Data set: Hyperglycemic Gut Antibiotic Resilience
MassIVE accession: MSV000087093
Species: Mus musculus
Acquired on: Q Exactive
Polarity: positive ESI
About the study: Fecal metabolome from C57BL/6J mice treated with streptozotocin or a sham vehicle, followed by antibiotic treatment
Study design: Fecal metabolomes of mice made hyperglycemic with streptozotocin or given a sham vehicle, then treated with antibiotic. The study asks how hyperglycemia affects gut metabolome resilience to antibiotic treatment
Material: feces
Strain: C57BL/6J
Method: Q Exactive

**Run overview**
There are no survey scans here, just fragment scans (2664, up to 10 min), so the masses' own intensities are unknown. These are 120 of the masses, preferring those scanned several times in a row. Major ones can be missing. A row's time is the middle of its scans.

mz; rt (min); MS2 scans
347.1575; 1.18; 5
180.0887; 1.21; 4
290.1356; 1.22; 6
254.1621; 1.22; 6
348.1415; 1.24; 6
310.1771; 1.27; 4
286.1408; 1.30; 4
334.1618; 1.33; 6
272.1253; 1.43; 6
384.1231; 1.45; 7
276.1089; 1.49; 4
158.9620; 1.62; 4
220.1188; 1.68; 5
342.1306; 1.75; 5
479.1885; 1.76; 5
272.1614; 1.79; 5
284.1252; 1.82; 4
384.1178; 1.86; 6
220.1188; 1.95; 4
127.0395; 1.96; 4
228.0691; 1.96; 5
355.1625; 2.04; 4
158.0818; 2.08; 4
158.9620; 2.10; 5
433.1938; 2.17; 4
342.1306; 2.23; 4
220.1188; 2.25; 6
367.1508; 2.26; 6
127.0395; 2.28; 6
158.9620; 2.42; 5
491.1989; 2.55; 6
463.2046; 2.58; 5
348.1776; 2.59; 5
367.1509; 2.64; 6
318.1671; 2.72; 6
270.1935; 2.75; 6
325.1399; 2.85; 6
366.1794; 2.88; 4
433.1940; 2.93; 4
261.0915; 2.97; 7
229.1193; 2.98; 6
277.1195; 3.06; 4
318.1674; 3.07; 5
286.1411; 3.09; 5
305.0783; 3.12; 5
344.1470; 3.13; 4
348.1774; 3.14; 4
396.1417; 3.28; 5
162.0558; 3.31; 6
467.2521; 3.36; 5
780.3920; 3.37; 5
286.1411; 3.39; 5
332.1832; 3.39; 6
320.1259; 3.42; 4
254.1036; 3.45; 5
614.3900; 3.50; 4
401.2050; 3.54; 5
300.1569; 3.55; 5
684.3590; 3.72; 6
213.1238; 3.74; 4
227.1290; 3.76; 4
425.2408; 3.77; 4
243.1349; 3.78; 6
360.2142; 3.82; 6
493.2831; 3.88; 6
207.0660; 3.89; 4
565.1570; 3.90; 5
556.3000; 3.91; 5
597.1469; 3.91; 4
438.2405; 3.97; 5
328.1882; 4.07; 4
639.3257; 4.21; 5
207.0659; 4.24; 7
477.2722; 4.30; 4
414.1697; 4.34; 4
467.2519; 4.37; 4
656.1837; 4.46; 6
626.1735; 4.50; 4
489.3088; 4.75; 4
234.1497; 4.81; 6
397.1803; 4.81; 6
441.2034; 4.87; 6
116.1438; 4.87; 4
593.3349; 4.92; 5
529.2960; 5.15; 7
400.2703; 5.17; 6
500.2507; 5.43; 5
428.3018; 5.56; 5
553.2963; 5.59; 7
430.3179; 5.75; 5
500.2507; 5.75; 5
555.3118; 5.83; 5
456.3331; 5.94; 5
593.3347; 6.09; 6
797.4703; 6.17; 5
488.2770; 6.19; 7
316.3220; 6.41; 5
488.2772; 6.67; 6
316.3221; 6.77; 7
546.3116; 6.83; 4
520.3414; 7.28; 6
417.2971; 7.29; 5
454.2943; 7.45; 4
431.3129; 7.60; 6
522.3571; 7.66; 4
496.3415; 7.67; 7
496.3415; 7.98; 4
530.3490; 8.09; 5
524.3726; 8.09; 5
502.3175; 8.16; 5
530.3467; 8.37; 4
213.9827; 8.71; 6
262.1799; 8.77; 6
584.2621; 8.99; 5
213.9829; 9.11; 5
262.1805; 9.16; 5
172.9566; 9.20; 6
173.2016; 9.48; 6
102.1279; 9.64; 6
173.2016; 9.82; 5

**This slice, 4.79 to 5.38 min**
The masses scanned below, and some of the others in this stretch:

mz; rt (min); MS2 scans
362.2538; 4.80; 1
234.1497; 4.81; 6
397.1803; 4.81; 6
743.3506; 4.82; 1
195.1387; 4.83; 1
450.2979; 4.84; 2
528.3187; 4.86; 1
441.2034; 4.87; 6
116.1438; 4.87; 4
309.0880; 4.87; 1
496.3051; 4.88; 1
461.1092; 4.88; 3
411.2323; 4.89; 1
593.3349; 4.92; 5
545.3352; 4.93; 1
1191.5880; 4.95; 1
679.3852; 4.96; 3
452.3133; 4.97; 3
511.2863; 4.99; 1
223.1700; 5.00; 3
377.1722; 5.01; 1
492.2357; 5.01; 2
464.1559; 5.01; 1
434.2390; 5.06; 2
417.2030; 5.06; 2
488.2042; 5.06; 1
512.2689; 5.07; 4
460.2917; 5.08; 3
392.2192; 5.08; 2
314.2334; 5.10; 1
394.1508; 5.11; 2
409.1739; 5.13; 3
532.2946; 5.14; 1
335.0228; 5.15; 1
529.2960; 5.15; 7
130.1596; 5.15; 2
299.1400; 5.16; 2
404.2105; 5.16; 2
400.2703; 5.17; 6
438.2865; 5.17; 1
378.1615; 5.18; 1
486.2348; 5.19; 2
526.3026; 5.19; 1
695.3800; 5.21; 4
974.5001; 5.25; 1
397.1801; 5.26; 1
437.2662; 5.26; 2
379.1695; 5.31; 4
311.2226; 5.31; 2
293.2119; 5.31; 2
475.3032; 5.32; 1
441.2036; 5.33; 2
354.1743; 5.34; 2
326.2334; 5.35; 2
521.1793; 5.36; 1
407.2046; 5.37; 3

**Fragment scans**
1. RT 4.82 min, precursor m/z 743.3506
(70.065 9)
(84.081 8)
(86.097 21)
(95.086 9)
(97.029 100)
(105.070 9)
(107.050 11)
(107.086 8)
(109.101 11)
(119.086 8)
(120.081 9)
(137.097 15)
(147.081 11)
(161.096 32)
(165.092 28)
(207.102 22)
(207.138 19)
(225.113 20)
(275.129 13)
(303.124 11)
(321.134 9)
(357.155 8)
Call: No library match. Formula: undetermined. Low-mass fragments fit 165.092 C10H13O2+, 137.097 C9H13O+, 109.101 C8H13+, 97.029 C5H5O2+, 86.097 C5H12N+. Commonly read as 86.097 (leucine or isoleucine immonium), though other structures fit.

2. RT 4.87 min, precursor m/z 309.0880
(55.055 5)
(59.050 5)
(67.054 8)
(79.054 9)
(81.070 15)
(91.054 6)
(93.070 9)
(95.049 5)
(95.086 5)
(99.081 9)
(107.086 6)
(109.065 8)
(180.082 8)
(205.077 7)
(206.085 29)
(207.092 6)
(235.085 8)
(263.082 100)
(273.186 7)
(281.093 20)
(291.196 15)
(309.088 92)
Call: Fragments: 281.093 C16H13N2O3+, 263.082 C16H11N2O2+. Likely Flazin, O=C(O)c1cc2c([nH]c3ccccc32)c(-c2ccc(CO)o2)n1 (C17H12N2O4, [M+H]+). Confidence 0.71.
Chance of each structure for C17H12N2O4 [M+H]+:
Flazin, O=C(O)c1cc2c([nH]c3ccccc32)c(-c2ccc(CO)o2)n1 0.71
not listed 0.29

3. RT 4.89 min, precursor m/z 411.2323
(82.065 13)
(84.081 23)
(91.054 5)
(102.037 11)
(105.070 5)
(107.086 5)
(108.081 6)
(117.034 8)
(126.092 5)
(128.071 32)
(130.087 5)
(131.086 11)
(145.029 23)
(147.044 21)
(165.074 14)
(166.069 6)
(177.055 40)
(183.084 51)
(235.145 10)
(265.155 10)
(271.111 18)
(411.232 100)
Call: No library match. Ranked ion formulas (unconfirmed): C21H35N2O4S+, score 0.68. The first would be C21H34N2O4S as [M+H]+. Under C21H35N2O4S+: fragments: 183.084 C10H15OS+, 177.055 C10H9O3+, 145.029 C9H5O2+, 128.071 C6H10NO2+.

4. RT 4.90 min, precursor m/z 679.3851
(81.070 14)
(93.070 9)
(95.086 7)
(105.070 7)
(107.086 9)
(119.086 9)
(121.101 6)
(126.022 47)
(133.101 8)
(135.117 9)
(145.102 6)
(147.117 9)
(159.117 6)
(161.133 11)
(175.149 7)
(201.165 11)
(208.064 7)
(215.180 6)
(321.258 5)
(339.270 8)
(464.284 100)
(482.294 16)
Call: Fragment formulas: 482.294 C26H44NO5S+, 126.022 C2H8NO3S+. Ion C32H59N2O11S+, likely [M+NH4]+ of C32H55NO11S; structure open.

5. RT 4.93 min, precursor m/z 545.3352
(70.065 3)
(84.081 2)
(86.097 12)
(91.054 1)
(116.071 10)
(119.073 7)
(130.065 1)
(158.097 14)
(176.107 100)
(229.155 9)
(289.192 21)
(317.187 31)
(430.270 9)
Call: Ion C29H45N4O6+, likely [M+H]+ of C29H44N4O6; structure open. Confidence 0.77.

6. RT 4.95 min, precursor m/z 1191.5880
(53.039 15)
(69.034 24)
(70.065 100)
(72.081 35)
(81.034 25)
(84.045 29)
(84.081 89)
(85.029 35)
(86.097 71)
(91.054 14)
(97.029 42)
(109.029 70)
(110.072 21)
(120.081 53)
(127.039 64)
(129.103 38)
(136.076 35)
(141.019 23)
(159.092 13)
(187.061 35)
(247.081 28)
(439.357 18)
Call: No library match. Formula: undetermined. Low-mass fragments fit 127.039 C6H7O3+, 109.029 C6H5O2+, 86.097 C5H12N+, 84.081 C5H10N+, 70.065 C4H8N+. Commonly read as 86.097 (leucine or isoleucine immonium), 84.081 (lysine or pipecolate immonium), 70.065 (proline immonium), though other structures fit.

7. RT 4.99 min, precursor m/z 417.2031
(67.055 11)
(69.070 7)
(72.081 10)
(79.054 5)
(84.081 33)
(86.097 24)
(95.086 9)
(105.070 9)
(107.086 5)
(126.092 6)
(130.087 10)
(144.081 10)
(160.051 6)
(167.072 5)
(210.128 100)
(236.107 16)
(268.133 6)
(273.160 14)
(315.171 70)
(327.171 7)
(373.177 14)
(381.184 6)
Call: Assigned ions: 315.171 C18H23N2O3+, 273.160 C16H21N2O2+, 236.107 C16H14NO+, 210.128 C15H16N+, 86.097 C5H12N+, 84.081 C5H10N+. Best ion formula, uncertain: C22H29N2O6+. Confidence 0.75.

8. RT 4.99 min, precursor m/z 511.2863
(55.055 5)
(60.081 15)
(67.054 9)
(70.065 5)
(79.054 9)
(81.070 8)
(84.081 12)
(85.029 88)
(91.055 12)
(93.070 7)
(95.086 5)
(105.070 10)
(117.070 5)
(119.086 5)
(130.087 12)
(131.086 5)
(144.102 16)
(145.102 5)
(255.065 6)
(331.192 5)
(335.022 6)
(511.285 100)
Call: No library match. Ranked ion formulas (unconfirmed): C26H43N2O6S+, score 0.10. Low-mass fragments fit 144.102 C7H14NO2+, 91.055 C7H7+, 85.029 C4H5O2+, 84.081 C5H10N+, 60.081 C3H10N+. Commonly read as 85.029 (the acylcarnitine marker), though other structures fit.

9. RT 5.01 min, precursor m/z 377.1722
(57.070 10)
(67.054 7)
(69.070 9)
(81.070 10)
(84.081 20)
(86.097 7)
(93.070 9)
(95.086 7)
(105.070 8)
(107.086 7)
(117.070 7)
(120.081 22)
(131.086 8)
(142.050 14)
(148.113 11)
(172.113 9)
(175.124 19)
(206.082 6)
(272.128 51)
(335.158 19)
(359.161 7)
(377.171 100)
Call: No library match. Ranked ion formulas (unconfirmed): C19H25N2O6+, score 0.84. The first would be C19H24N2O6 as [M+H]+. Under C19H25N2O6+: assigned ions: 272.128 C16H18NO3+, 175.124 C11H15N2+, 148.113 C10H14N+, 142.050 C6H8NO3+, 120.081 C8H10N+, 84.081 C5H10N+. Precursor loses H2O to 359.161.

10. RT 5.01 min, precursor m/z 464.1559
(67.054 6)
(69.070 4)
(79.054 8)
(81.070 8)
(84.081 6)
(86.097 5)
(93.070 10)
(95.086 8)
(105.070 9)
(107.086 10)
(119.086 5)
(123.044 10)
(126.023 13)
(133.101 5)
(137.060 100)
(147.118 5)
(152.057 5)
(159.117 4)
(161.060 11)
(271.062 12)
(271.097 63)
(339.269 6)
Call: Fragments: 271.097 C16H15O4+, 271.062 C15H11O5+, 137.060 C8H9O2+. Best ion formula, uncertain: C22H26NO10+. Confidence 0.55.

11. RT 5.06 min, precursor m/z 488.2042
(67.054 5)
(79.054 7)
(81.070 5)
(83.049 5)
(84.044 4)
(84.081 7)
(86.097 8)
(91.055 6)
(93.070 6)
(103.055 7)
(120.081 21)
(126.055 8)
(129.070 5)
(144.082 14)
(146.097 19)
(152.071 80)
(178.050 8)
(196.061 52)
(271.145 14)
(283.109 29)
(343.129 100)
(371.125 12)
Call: Fragments: 343.129 C18H19N2O5+, 283.109 C16H15N2O3+, 196.061 C9H10NO4+, 152.071 C8H10NO2+, 146.097 C10H12N+, 120.081 C8H10N+. Ion C24H30N3O8+, likely [M+H]+ of C24H29N3O8; structure open. Confidence 0.89.

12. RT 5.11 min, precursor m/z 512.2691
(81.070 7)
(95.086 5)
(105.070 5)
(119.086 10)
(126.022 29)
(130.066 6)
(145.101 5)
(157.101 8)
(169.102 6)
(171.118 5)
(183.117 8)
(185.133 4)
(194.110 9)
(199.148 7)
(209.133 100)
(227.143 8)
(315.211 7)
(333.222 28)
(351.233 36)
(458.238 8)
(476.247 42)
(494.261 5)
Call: Fragments: 476.247 C26H38NO5S+, 351.233 C24H31O2+, 209.133 C16H17+, 126.022 C2H8NO3S+. Composition C26H42NO7S+; not identified further. Confidence 0.99.

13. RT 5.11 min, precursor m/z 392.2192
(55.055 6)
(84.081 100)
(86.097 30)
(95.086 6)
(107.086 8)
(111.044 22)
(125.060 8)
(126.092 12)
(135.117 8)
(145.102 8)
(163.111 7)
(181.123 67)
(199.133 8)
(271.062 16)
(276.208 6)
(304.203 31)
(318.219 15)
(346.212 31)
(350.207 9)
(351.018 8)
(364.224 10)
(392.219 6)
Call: Composition C20H30N3O5+; not identified further. Confidence 0.90.

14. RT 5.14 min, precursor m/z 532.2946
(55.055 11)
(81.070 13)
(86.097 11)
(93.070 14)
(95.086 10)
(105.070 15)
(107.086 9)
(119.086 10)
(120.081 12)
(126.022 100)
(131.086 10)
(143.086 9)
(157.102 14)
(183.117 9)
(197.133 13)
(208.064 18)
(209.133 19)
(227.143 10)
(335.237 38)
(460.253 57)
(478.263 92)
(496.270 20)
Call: Fragment formulas: 478.263 C26H40NO5S+, 126.022 C2H8NO3S+. Ion C26H46NO8S+, likely [M+H]+ of C26H45NO8S; structure open. Confidence 0.95. Class: Steroids and steroid derivatives.
Chance of each structure for C26H45NO8S [M+H]+:
CC(CCC(=O)NCCS(=O)(=O)O)C1CCC2C3C(O)CC4C(O)C(O)CCC4(C)C3CC(O)C12C 0.09
CC(CCC(=O)NCCS(=O)(=O)O)C1CCC2(O)C3C(O)CC4CC(O)CC(O)C4(C)C3CCC12C 0.05
CC(CC(O)C(=O)NCCS(=O)(=O)O)C1CC(O)C2C3C(O)CC4CC(O)CCC4(C)C3CCC12C 0.05
CC(CCC(=O)NCCS(=O)(=O)O)C1CCC2C3C(O)C(O)C4CC(O)CCC4(C)C3CC(O)C12C (in silico) 0.03
not listed 0.78

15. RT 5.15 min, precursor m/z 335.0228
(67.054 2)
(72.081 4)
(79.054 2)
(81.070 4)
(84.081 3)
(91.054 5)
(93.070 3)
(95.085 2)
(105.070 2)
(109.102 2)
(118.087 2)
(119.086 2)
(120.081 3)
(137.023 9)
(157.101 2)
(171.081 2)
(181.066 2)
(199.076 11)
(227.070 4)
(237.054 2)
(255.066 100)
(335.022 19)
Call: Assigned product ions: 255.066 C15H11O4+, 199.076 C13H11O2+, 137.023 C7H5O3+, 91.054 C7H7+. Ion C15H11O7S+, likely [M+H]+ of C15H10O7S; structure open. Confidence 0.96.
Chance of each structure for C15H10O7S [M+H]+:
[3-(4-hydroxyphenyl)-4-oxochromen-7-yl] hydrogen sulfate, O=c1c(-c2ccc(O)cc2)coc2cc(OS(=O)(=O)O)ccc12 0.19
Daidzein 4'-sulfate, O=c1c(-c2ccc(OS(=O)(=O)O)cc2)coc2cc(O)ccc12 0.12
not listed 0.69

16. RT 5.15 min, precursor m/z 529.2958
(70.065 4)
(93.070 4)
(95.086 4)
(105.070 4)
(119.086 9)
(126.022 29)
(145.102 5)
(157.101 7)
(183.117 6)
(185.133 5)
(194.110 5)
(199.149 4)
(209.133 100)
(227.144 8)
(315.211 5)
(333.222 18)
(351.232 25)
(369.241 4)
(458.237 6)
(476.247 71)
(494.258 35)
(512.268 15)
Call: Peaks explained: 494.258 C26H40NO6S+, 476.247 C26H38NO5S+. Ion C26H45N2O7S+, likely [M+NH4]+ of C26H41NO7S; structure open. Confidence 0.95.
Chance of each structure for C26H41NO7S [M+NH4]+:
CC(CCC(=O)NCCS(=O)(=O)O)C1CCC2C3C(=O)CC4CC(=O)CCC4(C)C3CC(O)C12C (in silico) 0.13
not listed 0.87

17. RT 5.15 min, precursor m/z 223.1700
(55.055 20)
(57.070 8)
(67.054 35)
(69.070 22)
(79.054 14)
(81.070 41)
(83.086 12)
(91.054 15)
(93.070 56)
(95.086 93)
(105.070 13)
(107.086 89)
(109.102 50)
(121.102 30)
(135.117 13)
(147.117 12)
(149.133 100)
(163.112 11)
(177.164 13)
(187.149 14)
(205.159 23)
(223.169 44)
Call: Fragments: 149.133 C11H17+, 109.102 C8H13+, 107.086 C8H11+, 95.086 C7H11+, 93.070 C7H9+, 81.070 C6H9+. Composition C14H23O2+; not identified further. Confidence 1.00.

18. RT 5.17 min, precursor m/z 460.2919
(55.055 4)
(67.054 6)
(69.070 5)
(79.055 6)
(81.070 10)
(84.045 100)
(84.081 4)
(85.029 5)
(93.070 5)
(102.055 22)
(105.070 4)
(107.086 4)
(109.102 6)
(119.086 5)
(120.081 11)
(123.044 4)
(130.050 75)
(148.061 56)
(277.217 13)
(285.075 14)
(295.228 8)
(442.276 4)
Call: Ion C23H42NO8+, likely [M+H]+ of C23H41NO8; structure open. Confidence 0.92.

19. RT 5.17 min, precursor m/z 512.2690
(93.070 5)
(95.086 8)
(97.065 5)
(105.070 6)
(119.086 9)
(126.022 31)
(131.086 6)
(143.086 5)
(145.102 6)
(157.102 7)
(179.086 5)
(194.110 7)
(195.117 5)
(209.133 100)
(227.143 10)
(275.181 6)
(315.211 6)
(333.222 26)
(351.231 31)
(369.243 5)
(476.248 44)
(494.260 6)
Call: Appears at about the same time as scan 16, and together they fit one molecule, C26H41NO7S, as [M+NH4]+ there and [M+H]+ here. That would make the ion C26H42NO7S+.

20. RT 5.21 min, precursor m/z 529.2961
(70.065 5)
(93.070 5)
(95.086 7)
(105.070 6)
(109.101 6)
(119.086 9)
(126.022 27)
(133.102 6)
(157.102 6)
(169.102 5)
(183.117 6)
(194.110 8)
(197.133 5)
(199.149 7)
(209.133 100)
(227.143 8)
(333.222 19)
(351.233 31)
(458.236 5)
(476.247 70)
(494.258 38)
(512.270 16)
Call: Fragments: 512.270 C26H42NO7S+, 494.258 C26H40NO6S+, 476.247 C26H38NO5S+, 126.022 C2H8NO3S+. Ion C26H45N2O7S+, likely [M+NH4]+ of C26H41NO7S; structure open. Confidence 0.94.
Chance of each structure for C26H41NO7S [M+NH4]+:
CC(CCC(=O)NCCS(=O)(=O)O)C1CCC2C3C(=O)CC4CC(=O)CCC4(C)C3CC(O)C12C (in silico) 0.13
not listed 0.87

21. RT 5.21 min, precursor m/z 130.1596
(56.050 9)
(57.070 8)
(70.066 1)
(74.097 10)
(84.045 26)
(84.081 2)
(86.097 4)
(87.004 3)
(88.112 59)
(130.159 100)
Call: Assigned ions: 88.112 C5H14N+, 74.097 C4H12N+, 57.070 C4H9+. Composition C8H20N+; not identified further. May be an in-source fragment. Confidence 1.00.

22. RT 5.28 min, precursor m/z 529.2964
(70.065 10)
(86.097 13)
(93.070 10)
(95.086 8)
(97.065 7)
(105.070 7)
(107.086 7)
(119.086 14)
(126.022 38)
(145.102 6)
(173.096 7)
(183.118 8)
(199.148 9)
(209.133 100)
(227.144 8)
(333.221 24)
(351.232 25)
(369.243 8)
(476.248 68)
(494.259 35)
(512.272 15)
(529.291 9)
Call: Peaks explained: 476.248 C26H38NO5S+, 126.022 C2H8NO3S+. Ion C26H45N2O7S+, likely [M+NH4]+ of C26H41NO7S; structure open. Confidence 0.97.
Chance of each structure for C26H41NO7S [M+NH4]+:
CC(CCC(=O)NCCS(=O)(=O)O)C1CCC2C3C(O)CC4=CC(=O)CCC4(C)C3CC(O)C12C (in silico) 0.12
not listed 0.88

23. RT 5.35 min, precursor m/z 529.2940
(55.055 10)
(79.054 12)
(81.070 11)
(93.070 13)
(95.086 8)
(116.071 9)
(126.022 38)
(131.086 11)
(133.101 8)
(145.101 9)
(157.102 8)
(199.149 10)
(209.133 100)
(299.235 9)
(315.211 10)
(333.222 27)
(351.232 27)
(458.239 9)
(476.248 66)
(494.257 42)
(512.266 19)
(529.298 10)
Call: Fragment formulas: 494.257 C26H40NO6S+, 476.248 C26H38NO5S+, 126.022 C2H8NO3S+, 93.070 C7H9+. Ion C26H45N2O7S+, likely [M+NH4]+ of C26H41NO7S; structure open. Confidence 0.96.
Chance of each structure for C26H41NO7S [M+NH4]+:
CC(CCC(=O)NCCS(=O)(=O)O)C1CCC2C3C(O)CC4=CC(=O)CCC4(C)C3CC(O)C12C (in silico) 0.12
not listed 0.88

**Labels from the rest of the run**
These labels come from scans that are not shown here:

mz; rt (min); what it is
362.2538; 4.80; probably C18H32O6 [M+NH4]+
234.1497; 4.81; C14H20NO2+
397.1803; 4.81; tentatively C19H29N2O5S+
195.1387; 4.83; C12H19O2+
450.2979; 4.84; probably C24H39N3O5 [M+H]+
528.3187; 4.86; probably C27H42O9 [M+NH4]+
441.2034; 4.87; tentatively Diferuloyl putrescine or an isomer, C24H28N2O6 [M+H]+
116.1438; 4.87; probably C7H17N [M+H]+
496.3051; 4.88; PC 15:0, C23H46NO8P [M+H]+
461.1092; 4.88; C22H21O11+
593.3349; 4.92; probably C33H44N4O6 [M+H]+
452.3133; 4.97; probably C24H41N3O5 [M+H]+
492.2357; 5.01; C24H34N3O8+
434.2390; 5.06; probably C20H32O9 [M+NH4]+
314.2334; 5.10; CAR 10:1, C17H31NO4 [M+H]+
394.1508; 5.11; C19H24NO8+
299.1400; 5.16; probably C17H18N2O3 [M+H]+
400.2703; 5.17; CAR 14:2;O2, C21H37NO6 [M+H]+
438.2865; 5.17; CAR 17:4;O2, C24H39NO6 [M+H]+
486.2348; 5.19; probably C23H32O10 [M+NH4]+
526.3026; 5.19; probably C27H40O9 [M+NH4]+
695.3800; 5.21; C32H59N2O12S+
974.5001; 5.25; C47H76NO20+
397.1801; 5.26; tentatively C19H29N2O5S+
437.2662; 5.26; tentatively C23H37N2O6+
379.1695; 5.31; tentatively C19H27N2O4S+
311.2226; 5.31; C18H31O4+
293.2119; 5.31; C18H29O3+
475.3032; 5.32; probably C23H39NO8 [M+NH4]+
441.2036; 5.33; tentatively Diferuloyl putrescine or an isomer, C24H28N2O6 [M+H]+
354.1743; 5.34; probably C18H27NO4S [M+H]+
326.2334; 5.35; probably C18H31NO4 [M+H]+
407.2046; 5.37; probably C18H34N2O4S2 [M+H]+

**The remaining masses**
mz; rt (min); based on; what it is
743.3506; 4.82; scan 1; unlabelled
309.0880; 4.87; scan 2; likely Flazin, C17H12N2O4 [M+H]+
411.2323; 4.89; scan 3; unlabelled
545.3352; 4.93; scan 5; probably C29H44N4O6 [M+H]+
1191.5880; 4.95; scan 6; unlabelled
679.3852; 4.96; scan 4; probably C32H55NO11S [M+NH4]+
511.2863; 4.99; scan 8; unlabelled
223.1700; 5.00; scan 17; C14H23O2+
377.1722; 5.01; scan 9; unlabelled
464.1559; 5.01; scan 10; tentatively C22H26NO10+
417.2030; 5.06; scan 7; tentatively C22H29N2O6+
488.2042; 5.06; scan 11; probably C24H29N3O8 [M+H]+
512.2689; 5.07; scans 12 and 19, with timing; probably [M+H]+ of the molecule that gives 529.2960 (C26H41NO7S)
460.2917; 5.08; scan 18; probably C23H41NO8 [M+H]+
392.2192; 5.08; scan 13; C20H30N3O5+
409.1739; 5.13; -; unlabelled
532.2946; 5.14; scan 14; probably C26H45NO8S [M+H]+
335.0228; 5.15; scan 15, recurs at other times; probably C15H10O7S [M+H]+ (perhaps background, or a peak's tail)
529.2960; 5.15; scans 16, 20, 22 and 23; probably C26H41NO7S [M+NH4]+
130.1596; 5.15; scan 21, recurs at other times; C8H20N+ (perhaps background, or a peak's tail)
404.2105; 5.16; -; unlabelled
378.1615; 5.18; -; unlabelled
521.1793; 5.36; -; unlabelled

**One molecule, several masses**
- At 5.15 min, 2 masses probably come from one molecule, C26H41NO7S: 529.2960 [M+NH4]+ and 512.2689 [M+H]+.